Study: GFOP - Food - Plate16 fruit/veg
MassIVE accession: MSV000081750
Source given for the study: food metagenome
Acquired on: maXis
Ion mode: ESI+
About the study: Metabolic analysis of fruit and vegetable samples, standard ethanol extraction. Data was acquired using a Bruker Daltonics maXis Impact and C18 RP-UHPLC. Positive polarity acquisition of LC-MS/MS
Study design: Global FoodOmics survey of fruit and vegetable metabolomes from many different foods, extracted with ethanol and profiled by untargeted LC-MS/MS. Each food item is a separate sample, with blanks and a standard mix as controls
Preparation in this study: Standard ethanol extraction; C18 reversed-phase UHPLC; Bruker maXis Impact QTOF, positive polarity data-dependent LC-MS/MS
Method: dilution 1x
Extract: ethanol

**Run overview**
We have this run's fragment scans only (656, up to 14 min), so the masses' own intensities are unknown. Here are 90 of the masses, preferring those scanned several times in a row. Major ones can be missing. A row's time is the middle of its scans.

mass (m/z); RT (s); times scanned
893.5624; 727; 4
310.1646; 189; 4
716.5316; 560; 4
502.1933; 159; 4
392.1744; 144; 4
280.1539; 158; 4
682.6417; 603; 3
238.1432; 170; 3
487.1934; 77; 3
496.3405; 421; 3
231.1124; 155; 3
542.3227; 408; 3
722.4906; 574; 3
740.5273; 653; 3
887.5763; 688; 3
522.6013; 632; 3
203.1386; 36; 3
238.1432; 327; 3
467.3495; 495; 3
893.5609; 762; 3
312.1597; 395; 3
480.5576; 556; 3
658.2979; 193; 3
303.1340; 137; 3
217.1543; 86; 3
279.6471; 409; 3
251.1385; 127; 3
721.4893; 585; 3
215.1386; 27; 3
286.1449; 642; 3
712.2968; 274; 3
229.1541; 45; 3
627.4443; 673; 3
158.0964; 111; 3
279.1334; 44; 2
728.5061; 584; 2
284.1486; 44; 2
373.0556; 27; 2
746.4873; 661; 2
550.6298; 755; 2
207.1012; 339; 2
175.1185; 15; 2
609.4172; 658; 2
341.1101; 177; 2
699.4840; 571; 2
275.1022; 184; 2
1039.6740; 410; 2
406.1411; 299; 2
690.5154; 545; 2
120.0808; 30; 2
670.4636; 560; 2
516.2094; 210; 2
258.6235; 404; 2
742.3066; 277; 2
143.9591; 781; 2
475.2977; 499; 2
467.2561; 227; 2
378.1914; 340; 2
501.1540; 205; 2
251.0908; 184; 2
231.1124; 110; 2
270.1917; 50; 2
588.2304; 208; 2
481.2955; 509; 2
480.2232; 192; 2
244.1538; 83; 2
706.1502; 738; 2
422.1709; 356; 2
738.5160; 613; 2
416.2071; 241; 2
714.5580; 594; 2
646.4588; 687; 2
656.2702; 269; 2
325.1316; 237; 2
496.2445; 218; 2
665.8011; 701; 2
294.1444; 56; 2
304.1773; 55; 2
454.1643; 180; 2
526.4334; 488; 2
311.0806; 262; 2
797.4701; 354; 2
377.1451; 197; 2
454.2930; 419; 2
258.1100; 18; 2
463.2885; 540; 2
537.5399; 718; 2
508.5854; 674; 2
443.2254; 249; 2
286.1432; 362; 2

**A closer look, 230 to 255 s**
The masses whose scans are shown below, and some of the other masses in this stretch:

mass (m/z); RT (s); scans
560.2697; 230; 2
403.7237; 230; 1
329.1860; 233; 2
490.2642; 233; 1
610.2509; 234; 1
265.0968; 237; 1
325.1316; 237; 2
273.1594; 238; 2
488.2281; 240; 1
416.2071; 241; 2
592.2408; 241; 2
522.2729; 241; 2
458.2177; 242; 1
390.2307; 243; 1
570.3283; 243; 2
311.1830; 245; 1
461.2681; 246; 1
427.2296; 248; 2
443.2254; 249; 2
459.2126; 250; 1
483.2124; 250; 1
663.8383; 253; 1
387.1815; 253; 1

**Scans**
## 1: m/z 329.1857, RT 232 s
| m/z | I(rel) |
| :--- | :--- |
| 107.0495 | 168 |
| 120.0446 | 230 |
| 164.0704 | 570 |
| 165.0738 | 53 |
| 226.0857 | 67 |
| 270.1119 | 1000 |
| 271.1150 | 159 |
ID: Neutral losses: C3H9N to 270.1119. Likely formula C19H25N2O3 ([M]+, ion C19H25N2O3+). Estimated probability 0.87. Class: Benzene and substituted derivatives.
Structure candidates for C19H25N2O3 [M]+, most likely first: C[N+](C)(C)CCOC(=O)c1ccc(NCc2ccccc2O)cc1 (in silico) 0.21; none of these 0.79

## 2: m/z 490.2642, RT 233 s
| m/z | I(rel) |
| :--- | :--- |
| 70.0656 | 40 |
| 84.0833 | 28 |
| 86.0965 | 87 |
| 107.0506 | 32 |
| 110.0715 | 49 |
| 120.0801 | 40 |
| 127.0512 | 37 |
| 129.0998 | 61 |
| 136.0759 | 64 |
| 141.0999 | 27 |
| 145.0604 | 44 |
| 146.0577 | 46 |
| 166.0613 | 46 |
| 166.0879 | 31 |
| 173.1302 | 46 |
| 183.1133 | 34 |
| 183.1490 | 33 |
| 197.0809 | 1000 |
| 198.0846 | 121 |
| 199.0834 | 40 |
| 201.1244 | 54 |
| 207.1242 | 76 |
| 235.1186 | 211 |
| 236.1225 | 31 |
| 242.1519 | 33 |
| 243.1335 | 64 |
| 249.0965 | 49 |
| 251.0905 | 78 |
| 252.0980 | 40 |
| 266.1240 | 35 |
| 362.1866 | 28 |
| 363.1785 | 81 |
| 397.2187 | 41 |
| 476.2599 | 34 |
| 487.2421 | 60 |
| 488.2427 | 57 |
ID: Tentative composition C24H36N5O6+. The call may need more than this one scan. Estimated probability 0.58.
Structure candidates for C24H35N5O6 [M+H]+, most likely first: CC(C)C(NC(=O)C(Cc1ccccc1)NC(=O)C1CCCN1)C(=O)NC(CCC(N)=O)C(=O)O (in silico) 0.12; none of these 0.88

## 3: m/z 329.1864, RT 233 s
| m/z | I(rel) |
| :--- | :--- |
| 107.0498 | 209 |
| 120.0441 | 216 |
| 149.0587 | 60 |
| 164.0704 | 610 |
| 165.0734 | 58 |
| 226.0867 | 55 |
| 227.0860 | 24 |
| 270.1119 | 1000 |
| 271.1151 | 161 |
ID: Neutral losses: C3H9N to 270.1119. Fragment formulas: 270.1119 C16H16NO3+, 226.0867 C14H12NO2+, 164.0704 C9H10NO2+, 149.0587 C9H9O2+, 120.0441 C7H6NO+, 107.0498 C7H7O+. Likely formula C19H25N2O3 ([M]+, ion C19H25N2O3+). Estimated probability 0.87.
Structure candidates for C19H25N2O3 [M]+, most likely first: C[N+](C)(C)CCOC(=O)c1ccc(NCc2ccccc2O)cc1 (in silico) 0.21; none of these 0.79

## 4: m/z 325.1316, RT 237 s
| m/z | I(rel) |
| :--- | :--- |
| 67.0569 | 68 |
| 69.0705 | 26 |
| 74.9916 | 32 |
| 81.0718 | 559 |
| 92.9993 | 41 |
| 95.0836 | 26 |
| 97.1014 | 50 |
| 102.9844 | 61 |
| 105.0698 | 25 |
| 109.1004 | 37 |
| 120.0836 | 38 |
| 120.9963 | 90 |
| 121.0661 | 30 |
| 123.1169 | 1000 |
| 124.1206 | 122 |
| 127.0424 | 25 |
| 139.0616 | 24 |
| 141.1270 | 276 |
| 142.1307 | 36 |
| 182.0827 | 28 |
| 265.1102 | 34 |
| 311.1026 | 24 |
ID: Fragments with one fitting formula: 141.1270 C9H17O+, 123.1169 C9H15+. Formula: undetermined. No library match.

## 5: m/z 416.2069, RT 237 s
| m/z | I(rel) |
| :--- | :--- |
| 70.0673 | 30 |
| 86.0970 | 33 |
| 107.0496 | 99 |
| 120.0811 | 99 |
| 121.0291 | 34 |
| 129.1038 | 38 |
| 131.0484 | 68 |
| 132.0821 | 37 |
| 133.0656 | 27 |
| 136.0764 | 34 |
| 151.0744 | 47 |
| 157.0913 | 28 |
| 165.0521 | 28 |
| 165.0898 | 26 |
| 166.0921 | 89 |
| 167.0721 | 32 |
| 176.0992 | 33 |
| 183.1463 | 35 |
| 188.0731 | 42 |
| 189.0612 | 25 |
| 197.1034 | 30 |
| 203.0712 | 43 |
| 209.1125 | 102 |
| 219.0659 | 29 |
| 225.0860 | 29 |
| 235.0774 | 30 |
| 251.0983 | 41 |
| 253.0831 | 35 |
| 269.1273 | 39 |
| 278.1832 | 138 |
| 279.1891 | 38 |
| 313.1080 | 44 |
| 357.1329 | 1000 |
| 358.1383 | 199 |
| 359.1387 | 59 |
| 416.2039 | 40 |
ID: Neutral losses: C3H9N to 357.1329. Fragments with one fitting formula: 120.0811 C8H10N+, 107.0496 C7H7O+. Formula: undetermined. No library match.

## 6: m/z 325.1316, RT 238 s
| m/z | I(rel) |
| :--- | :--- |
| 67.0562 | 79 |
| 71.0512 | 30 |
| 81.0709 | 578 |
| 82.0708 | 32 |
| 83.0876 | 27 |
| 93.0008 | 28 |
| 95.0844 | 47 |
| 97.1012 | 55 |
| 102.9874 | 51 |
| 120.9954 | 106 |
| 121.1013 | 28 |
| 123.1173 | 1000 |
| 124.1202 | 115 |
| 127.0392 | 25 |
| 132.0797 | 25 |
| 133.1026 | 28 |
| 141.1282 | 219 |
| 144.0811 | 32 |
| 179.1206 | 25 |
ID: Fragments with one fitting formula: 123.1173 C9H15+, 97.1012 C7H13+. Formula: undetermined. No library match.

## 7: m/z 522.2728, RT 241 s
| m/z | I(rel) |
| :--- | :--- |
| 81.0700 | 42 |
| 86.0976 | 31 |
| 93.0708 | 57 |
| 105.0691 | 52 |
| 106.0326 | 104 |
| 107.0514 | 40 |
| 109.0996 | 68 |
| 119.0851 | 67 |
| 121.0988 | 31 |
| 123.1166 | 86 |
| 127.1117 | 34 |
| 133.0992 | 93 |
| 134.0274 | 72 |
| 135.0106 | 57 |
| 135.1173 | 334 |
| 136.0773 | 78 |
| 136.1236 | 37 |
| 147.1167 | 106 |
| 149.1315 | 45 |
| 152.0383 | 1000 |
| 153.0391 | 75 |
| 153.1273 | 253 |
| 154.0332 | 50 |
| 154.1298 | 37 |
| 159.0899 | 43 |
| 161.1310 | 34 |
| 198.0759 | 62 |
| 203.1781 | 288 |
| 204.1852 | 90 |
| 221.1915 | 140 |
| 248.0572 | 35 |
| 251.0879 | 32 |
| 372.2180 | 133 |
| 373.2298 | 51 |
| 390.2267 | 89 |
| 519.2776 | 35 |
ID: Fragments with one fitting formula: 153.1273 C10H17O+, 147.1167 C11H15+, 135.1173 C10H15+, 123.1166 C9H15+, 119.0851 C9H11+. Formula: undetermined. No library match.

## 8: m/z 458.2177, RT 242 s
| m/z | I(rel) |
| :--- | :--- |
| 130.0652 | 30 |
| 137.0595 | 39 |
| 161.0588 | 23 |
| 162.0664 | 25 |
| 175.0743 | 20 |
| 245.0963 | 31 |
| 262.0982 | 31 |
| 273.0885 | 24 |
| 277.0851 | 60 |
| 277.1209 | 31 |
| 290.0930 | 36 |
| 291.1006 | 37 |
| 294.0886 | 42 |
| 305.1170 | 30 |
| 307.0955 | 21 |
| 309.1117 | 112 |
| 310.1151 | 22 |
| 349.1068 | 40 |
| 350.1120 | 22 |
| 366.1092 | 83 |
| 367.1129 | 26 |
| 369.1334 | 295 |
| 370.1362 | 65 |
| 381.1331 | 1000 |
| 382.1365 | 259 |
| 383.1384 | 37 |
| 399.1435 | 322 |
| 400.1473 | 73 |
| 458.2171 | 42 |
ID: Neutral losses: C3H9N to 399.1435. Formula: undetermined. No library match.

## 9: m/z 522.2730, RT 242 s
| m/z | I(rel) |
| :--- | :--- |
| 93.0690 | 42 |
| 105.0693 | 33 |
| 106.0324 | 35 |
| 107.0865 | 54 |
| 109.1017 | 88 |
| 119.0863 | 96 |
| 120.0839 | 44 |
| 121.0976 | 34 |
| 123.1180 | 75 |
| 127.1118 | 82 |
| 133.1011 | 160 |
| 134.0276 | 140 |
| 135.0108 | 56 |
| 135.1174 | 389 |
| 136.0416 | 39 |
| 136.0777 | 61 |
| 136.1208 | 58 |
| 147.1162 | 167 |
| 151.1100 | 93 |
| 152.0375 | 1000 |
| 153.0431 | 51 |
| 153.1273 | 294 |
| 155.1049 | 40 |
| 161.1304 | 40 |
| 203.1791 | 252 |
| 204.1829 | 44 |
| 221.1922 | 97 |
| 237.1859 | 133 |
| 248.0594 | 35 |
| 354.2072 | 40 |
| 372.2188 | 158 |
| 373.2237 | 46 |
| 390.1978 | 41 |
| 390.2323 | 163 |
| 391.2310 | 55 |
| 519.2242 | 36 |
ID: Neutral losses: C5H8O4 to 390.2323. Fragments with one fitting formula: 153.1273 C10H17O+, 147.1162 C11H15+, 135.1174 C10H15+, 133.1011 C10H13+, 109.1017 C8H13+. Formula: undetermined. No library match.

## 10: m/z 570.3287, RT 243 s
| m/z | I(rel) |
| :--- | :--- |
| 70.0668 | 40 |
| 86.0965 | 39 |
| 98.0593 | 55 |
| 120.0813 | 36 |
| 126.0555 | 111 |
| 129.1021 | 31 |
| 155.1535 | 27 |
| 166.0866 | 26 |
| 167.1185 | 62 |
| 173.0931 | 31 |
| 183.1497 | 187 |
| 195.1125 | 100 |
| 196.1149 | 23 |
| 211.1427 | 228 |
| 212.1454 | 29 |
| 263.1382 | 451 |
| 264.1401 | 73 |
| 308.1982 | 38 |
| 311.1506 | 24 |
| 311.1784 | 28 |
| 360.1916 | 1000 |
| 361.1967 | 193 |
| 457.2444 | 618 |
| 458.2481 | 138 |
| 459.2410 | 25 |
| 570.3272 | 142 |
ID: Likely formula C30H43N5O6 ([M+H]+, ion C30H44N5O6+). Estimated probability 0.86. Class: Polypeptides.

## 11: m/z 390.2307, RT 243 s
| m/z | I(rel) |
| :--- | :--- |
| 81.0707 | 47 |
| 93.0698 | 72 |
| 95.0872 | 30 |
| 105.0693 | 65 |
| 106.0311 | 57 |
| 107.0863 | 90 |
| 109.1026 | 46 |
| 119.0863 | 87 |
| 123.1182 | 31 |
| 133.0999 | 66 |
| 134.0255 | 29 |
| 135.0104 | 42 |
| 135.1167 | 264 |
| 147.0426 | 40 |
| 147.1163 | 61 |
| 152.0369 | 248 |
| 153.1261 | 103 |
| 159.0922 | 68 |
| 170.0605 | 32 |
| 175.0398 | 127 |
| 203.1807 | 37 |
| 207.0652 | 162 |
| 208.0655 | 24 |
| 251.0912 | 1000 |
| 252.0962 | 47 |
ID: Fragments with one fitting formula: 159.0922 C10H11N2+, 147.1163 C11H15+, 135.1167 C10H15+, 105.0693 C8H9+, 93.0698 C7H9+. Formula: undetermined. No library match.

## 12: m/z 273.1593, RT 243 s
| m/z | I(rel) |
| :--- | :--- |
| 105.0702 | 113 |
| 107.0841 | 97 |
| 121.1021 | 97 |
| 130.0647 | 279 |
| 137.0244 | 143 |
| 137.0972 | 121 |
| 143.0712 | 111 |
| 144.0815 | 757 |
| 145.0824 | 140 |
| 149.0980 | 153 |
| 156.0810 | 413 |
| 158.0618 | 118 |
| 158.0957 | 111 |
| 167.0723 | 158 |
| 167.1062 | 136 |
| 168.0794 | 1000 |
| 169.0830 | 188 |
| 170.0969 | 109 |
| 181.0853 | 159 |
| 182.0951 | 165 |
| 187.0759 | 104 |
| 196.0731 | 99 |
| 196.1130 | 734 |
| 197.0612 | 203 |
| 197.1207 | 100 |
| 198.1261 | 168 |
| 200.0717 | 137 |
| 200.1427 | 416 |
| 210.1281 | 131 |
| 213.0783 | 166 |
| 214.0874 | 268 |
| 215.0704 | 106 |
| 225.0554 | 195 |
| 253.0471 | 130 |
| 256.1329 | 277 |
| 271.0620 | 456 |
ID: Neutral losses: NH3 to 256.1329, C3H9NO2 to 182.0951. Fragments with one fitting formula: 170.0969 C12H12N+, 158.0957 C11H12N+, 156.0810 C11H10N+, 130.0647 C9H8N+, 105.0702 C8H9+. Possible markers: 130.0647 (indole methylene). Formula: undetermined. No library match.

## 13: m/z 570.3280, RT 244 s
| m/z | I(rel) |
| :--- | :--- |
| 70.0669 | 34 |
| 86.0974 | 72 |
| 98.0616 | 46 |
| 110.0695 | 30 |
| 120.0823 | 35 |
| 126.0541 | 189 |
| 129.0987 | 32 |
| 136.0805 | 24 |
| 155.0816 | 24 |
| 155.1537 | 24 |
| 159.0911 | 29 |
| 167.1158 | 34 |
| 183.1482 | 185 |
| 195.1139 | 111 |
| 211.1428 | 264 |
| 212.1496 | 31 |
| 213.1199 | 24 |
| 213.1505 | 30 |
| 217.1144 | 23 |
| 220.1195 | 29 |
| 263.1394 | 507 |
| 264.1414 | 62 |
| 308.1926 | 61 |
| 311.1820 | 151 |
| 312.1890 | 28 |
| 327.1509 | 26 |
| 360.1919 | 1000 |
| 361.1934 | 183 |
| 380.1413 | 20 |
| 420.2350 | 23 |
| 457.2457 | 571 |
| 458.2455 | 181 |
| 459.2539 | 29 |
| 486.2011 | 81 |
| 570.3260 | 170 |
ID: Fragment formulas: 360.1919 C19H26N3O4+, 263.1394 C14H19N2O3+, 126.0541 C6H8NO2+. Likely formula C30H43N5O6 ([M+H]+, ion C30H44N5O6+). Estimated probability 0.86.

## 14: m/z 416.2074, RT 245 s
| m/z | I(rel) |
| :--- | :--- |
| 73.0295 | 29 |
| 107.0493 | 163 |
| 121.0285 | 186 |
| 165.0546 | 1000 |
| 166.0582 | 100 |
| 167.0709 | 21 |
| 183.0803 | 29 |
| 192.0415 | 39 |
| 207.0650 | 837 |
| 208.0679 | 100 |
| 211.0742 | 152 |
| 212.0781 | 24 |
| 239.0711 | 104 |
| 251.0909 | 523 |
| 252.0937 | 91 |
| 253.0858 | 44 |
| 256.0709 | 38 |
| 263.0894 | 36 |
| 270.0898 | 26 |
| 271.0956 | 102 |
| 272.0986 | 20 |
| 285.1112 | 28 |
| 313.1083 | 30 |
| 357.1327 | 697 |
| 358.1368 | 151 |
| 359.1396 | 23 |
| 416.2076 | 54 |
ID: Fragments: 357.1327 C20H21O6+, 251.0909 C13H15O5+, 207.0650 C11H11O4+, 165.0546 C9H9O3+, 121.0285 C7H5O2+, 107.0493 C7H7O+. Tentative composition C23H30NO6+. Estimated probability 0.55.

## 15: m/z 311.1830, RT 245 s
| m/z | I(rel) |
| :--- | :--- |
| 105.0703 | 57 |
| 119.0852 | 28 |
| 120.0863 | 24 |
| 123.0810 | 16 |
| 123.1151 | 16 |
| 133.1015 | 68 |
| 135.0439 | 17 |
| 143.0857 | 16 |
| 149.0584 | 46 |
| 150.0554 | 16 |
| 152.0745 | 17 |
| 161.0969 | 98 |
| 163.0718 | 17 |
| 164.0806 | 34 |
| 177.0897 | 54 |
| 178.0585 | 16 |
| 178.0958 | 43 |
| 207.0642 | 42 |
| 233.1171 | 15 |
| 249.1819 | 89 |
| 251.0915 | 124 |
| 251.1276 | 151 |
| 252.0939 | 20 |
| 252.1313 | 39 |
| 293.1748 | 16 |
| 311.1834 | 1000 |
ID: Fragments with one fitting formula: 143.0857 C11H11+, 133.1015 C10H13+, 119.0852 C9H11+, 105.0703 C8H9+. Formula: undetermined. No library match.

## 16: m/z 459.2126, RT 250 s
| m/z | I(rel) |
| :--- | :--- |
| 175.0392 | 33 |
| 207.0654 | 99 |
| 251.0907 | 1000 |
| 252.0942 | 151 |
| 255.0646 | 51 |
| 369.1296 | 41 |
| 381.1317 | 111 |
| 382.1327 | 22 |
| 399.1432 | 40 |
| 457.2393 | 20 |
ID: Ranked ion formulas (unconfirmed): C24H31N2O7+, score 0.45. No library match.

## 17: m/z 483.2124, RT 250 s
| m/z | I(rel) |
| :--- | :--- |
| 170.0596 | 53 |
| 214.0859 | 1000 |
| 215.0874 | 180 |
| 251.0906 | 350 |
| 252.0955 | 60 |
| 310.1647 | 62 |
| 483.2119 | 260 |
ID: Ranked ion formulas (unconfirmed): C26H31N2O7+, score 0.80. If C26H31N2O7+: assigned product ions: 251.0906 C13H15O5+, 214.0859 C13H12NO2+. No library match.

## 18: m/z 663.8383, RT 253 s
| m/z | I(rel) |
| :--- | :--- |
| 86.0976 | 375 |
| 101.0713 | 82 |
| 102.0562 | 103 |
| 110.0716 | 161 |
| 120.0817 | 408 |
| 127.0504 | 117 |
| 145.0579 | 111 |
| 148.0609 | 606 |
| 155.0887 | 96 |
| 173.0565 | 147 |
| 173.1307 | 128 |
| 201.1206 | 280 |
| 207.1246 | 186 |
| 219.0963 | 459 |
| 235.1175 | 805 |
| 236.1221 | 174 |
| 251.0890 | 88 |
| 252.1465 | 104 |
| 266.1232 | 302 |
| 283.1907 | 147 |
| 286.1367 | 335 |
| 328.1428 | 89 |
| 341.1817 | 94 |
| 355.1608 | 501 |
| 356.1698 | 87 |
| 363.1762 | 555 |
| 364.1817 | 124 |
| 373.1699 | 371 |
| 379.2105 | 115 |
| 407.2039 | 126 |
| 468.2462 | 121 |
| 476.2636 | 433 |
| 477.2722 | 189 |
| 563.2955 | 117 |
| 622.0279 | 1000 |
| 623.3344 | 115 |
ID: Fragments with one fitting formula: 127.0504 C5H7N2O2+, 101.0713 C4H9N2O+. Formula: undetermined. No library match.

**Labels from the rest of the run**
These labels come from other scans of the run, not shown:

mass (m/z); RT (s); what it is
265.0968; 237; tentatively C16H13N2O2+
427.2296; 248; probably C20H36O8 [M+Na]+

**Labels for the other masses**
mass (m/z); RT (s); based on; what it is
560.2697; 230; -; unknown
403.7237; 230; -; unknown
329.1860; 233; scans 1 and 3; probably C19H25N2O3 [M]+
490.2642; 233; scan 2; tentatively C24H36N5O6+
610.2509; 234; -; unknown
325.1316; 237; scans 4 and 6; unknown
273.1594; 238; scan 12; unknown
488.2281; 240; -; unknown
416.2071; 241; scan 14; tentatively C23H30NO6+
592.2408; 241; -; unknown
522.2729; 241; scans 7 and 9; unknown
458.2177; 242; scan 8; unknown
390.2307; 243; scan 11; unknown
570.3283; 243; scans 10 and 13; probably C30H43N5O6 [M+H]+
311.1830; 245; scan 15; unknown
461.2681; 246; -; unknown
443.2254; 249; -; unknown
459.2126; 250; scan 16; unknown
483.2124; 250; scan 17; unknown
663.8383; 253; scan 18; unknown
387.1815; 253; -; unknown